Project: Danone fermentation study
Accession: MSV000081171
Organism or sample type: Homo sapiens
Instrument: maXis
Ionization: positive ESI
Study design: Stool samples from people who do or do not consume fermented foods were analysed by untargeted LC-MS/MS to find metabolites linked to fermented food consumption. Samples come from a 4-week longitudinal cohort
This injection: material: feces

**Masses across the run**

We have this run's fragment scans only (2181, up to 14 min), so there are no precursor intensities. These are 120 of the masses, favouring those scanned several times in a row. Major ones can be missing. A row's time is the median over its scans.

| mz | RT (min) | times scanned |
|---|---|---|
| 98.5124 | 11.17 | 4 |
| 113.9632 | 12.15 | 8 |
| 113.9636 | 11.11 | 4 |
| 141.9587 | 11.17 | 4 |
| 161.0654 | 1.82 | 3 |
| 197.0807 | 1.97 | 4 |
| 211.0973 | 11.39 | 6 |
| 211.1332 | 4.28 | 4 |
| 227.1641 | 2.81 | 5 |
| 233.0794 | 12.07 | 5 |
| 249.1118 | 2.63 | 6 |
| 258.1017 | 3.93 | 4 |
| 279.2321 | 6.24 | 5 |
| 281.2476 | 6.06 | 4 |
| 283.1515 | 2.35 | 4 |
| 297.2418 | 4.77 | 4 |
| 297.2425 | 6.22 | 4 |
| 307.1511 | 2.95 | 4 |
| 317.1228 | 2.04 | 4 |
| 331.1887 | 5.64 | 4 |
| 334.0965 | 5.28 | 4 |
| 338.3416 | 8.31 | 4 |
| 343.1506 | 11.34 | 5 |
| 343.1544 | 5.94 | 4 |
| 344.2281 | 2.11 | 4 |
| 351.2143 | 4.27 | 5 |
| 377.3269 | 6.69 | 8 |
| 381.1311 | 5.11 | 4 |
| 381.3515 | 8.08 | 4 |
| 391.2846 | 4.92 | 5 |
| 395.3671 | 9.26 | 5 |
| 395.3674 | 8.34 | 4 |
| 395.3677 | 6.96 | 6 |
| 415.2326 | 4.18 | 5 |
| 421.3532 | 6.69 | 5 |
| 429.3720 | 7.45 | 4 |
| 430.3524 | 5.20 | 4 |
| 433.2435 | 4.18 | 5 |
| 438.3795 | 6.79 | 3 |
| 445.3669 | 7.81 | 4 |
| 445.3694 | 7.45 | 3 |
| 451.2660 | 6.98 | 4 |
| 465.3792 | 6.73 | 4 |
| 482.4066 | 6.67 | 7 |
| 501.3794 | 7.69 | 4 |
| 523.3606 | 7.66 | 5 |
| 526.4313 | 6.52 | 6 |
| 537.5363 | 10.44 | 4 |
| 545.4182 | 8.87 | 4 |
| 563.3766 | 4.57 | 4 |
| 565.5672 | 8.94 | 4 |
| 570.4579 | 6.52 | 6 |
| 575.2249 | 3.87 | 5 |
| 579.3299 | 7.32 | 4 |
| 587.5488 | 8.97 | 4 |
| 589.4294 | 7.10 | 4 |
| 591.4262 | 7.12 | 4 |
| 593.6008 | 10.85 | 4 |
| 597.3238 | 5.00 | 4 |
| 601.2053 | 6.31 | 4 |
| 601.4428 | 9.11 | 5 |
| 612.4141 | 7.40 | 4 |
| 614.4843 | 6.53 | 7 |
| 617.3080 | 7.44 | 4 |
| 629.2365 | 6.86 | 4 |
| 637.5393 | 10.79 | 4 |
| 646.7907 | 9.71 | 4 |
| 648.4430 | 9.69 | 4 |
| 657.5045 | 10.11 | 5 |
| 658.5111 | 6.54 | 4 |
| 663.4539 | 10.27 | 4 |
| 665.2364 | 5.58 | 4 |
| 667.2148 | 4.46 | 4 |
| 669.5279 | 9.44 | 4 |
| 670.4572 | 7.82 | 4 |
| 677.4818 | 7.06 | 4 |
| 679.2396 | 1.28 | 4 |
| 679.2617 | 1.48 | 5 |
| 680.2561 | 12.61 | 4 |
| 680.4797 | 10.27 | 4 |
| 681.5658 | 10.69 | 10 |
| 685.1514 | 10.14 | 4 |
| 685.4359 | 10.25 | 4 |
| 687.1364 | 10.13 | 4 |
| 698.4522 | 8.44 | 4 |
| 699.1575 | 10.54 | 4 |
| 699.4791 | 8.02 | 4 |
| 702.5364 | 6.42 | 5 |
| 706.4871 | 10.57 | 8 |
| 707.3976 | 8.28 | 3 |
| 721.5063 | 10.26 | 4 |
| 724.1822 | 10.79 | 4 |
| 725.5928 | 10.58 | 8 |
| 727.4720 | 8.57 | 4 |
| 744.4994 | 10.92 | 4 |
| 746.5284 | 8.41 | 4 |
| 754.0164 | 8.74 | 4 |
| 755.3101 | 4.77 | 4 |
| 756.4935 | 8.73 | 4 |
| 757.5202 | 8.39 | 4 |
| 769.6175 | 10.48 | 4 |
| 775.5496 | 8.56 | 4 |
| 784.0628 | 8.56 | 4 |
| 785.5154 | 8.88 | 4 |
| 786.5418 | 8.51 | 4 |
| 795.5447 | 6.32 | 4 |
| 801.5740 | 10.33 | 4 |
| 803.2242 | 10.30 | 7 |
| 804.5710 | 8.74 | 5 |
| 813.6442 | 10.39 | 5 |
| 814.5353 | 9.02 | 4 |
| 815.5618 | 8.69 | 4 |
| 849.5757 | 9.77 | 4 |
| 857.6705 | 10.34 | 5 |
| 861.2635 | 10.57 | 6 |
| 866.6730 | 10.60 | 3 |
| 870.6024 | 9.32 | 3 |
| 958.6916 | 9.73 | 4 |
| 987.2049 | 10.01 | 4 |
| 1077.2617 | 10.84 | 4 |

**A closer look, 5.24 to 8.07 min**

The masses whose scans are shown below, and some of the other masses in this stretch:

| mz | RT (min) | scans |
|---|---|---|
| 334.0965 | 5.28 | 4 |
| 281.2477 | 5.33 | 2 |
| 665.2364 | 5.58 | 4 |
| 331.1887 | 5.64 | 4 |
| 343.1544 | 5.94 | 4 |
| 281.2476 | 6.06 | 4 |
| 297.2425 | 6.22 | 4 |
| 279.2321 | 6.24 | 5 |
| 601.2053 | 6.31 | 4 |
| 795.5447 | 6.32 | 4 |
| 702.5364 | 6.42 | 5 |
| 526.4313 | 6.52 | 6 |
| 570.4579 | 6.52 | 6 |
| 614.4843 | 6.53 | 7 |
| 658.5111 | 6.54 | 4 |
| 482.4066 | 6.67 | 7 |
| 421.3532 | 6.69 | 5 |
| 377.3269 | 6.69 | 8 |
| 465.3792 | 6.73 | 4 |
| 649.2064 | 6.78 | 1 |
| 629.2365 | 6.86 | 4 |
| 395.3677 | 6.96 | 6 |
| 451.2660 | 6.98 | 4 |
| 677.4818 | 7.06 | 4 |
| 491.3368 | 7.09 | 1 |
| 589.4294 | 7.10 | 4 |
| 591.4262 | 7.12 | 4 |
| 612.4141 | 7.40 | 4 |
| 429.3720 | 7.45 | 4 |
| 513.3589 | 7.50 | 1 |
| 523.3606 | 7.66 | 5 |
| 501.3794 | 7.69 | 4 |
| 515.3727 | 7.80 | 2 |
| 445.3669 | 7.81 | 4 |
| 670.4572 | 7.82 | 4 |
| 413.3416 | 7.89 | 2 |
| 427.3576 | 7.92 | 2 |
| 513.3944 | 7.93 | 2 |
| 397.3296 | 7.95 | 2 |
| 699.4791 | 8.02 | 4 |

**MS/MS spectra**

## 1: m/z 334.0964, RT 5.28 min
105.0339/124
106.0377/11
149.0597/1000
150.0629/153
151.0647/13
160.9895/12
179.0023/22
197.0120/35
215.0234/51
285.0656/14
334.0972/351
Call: Not annotated.

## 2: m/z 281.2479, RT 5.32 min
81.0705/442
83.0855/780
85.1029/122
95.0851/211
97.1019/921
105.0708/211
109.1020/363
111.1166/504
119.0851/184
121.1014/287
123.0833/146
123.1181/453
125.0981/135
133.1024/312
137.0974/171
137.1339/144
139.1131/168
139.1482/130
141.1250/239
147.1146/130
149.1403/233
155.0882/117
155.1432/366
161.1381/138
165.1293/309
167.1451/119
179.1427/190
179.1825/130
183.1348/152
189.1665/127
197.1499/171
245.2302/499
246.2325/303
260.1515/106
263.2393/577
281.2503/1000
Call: Small ions: 155.1432 C10H19O+, 139.1482 C10H19+, 121.1014 C9H13+, 111.1166 C8H15+, 97.1019 C7H13+, 95.0851 C7H11+, 83.0855 C6H11+, 81.0705 C6H9+.

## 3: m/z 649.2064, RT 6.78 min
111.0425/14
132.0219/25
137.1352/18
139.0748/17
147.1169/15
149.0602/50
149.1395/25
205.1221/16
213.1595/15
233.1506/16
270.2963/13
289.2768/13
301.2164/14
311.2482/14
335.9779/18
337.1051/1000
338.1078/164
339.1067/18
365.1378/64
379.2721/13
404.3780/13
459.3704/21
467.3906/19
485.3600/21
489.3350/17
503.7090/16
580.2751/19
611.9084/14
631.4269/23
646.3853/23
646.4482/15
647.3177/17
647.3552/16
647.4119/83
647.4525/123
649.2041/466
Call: Tentative formulas, best first: C38H33O10+, score 0.41.

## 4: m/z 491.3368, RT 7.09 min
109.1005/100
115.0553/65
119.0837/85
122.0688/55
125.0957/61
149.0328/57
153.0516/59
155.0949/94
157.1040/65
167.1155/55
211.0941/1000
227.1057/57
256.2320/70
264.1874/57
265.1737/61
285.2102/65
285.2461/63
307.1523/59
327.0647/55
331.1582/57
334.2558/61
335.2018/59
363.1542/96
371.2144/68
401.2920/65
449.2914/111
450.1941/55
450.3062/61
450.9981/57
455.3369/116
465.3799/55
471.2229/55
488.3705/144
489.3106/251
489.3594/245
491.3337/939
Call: Best ion formula, uncertain: C29H47O6+. Much of the strong signal is not assigned to this ion.

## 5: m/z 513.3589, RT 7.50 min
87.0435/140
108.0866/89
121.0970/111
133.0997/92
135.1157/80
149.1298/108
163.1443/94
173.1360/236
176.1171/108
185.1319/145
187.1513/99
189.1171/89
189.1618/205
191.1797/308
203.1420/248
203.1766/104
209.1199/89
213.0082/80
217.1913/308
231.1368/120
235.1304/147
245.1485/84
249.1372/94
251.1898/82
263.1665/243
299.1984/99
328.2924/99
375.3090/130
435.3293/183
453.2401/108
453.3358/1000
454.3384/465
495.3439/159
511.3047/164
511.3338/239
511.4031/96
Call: Ion formula C32H49O5+; adduct and structure open.

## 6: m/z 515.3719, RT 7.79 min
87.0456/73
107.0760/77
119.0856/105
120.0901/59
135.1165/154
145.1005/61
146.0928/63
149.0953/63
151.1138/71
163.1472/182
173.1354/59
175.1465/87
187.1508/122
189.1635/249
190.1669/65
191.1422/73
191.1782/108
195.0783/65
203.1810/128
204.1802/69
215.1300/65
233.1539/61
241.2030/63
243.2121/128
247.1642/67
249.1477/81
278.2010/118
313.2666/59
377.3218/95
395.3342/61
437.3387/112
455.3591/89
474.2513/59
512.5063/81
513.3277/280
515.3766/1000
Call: Small ions: 163.1472 C12H19+, 145.1005 C11H13+, 135.1165 C10H15+, 119.0856 C9H11+.

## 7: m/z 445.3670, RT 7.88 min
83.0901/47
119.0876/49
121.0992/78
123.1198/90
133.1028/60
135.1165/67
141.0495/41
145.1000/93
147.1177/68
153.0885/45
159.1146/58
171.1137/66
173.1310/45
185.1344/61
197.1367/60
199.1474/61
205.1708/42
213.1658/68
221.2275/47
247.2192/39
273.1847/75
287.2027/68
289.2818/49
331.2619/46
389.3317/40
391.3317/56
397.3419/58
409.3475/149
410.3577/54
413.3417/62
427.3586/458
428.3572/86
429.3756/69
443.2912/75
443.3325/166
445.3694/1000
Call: Best ion formula, uncertain: C29H49O3+.

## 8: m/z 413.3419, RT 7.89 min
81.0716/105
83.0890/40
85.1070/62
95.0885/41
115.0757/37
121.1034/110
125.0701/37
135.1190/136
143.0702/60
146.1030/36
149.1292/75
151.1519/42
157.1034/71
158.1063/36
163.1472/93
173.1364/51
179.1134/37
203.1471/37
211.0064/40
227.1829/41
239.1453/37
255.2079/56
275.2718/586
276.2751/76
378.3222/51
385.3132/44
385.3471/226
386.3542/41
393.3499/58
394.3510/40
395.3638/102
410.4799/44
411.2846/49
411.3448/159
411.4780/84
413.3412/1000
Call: Ion formula C28H45O2+; adduct and structure open.

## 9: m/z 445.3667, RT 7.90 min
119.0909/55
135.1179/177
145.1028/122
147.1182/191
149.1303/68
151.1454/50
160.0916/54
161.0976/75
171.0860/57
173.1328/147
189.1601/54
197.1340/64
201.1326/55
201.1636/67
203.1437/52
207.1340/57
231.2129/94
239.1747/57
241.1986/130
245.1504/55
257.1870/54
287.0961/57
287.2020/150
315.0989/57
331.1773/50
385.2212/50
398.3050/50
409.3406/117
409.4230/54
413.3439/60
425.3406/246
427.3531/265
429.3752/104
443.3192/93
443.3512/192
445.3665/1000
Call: Best ion formula, uncertain: C29H49O3+.

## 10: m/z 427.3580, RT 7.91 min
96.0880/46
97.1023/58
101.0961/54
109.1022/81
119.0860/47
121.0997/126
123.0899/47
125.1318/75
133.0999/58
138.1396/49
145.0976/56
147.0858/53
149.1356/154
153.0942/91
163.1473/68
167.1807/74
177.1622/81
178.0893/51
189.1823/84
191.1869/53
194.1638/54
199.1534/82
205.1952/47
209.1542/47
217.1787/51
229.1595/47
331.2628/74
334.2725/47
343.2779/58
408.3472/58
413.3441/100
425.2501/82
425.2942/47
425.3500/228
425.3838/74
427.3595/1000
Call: Small ions: 163.1473 C12H19+, 125.1318 C9H17+, 119.0860 C9H11+, 101.0961 C6H13O+.

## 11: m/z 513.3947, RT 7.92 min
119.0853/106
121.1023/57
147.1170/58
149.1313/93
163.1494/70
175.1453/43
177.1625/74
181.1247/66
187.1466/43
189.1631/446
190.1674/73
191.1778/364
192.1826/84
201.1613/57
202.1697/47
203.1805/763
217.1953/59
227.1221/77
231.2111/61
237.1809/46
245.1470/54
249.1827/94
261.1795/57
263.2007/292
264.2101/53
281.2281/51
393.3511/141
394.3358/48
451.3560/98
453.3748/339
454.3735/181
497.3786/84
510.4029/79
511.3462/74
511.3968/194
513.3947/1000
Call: Ion formula C33H53O4+; adduct and structure open. A better scan would help confirm this.

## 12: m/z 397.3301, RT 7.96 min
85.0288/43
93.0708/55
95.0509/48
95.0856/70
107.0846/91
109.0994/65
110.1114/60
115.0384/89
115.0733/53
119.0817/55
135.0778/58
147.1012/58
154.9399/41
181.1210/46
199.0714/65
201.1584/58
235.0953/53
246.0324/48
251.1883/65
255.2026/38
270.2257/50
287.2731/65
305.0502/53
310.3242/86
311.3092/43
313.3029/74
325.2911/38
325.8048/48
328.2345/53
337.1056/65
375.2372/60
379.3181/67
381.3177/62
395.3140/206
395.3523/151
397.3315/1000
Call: Best ion formula, uncertain: C24H45O4+.

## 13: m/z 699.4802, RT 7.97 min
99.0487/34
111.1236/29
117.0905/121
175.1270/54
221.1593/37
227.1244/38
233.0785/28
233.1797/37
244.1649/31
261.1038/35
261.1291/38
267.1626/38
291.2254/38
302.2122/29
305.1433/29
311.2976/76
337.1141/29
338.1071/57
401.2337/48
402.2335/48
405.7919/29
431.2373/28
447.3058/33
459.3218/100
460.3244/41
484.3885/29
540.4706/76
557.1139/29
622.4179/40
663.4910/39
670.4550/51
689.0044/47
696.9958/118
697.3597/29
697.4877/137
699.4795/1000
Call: Best ion formula, uncertain: C40H68NaO8+. This ion alone may not settle the call.

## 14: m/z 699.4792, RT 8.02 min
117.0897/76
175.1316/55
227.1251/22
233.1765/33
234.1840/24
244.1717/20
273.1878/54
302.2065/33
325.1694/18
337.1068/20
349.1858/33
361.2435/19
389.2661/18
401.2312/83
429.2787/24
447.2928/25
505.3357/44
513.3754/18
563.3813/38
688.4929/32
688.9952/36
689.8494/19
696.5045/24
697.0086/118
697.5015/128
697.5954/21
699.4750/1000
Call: Best ion formula, uncertain: C40H68NaO8+. This ion alone may not settle the call.

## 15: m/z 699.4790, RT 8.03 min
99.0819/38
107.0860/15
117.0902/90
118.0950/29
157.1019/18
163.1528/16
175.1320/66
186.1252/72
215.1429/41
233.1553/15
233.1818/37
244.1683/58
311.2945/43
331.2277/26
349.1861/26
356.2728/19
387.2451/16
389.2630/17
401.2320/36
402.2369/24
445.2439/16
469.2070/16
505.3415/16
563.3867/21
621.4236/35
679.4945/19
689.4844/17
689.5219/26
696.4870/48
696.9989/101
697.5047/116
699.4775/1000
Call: Best ion formula, uncertain: C40H68NaO8+. This ion alone may not settle the call.

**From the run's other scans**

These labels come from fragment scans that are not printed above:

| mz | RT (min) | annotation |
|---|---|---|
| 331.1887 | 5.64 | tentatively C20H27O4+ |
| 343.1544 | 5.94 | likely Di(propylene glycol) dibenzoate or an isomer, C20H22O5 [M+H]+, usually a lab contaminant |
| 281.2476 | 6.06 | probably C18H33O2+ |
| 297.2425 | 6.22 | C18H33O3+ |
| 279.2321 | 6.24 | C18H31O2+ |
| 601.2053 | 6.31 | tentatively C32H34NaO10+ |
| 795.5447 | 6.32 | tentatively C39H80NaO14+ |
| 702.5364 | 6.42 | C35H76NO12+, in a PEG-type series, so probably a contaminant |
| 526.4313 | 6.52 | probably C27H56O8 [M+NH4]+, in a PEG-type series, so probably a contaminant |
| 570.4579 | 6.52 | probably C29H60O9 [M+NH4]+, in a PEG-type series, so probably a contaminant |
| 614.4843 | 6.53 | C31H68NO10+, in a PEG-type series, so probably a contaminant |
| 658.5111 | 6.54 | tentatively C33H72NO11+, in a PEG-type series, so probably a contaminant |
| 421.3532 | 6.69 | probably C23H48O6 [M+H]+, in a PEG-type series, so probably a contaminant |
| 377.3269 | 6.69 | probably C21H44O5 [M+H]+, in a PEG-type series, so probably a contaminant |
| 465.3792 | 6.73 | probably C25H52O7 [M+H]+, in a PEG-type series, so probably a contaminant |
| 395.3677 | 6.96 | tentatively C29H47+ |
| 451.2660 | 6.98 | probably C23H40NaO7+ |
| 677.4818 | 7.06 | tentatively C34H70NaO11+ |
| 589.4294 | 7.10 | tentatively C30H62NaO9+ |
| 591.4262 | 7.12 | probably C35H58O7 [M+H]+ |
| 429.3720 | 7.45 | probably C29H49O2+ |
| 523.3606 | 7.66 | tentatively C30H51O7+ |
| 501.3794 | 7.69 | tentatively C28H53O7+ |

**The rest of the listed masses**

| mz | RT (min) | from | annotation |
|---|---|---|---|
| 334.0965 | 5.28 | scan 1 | unknown |
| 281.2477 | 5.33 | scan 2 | unknown |
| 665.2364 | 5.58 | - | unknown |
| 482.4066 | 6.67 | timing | probably [M+NH4]+ of the molecule that gives 465.3792 (C25H52O7), in a PEG-type series, so probably a contaminant |
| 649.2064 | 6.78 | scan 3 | unknown |
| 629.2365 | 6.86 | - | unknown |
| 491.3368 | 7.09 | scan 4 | tentatively C29H47O6+ (the spectrum may be mixed) |
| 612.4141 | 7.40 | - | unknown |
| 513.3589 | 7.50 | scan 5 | probably C32H49O5+ |
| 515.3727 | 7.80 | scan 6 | unknown |
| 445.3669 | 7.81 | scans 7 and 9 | tentatively C29H49O3+ |
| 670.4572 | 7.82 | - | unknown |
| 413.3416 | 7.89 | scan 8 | probably C28H45O2+ |
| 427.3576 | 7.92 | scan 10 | unknown |
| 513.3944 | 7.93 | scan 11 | probably C33H53O4+ |
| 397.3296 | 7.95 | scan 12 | tentatively C24H45O4+ |
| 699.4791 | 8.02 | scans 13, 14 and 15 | tentatively C40H68NaO8+ |

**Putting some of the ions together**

- At 6.73 min, 2 masses probably come from one molecule, C25H52O7, in a PEG-type series, so probably a contaminant: 465.3792 [M+H]+ and 482.4066 [M+NH4]+.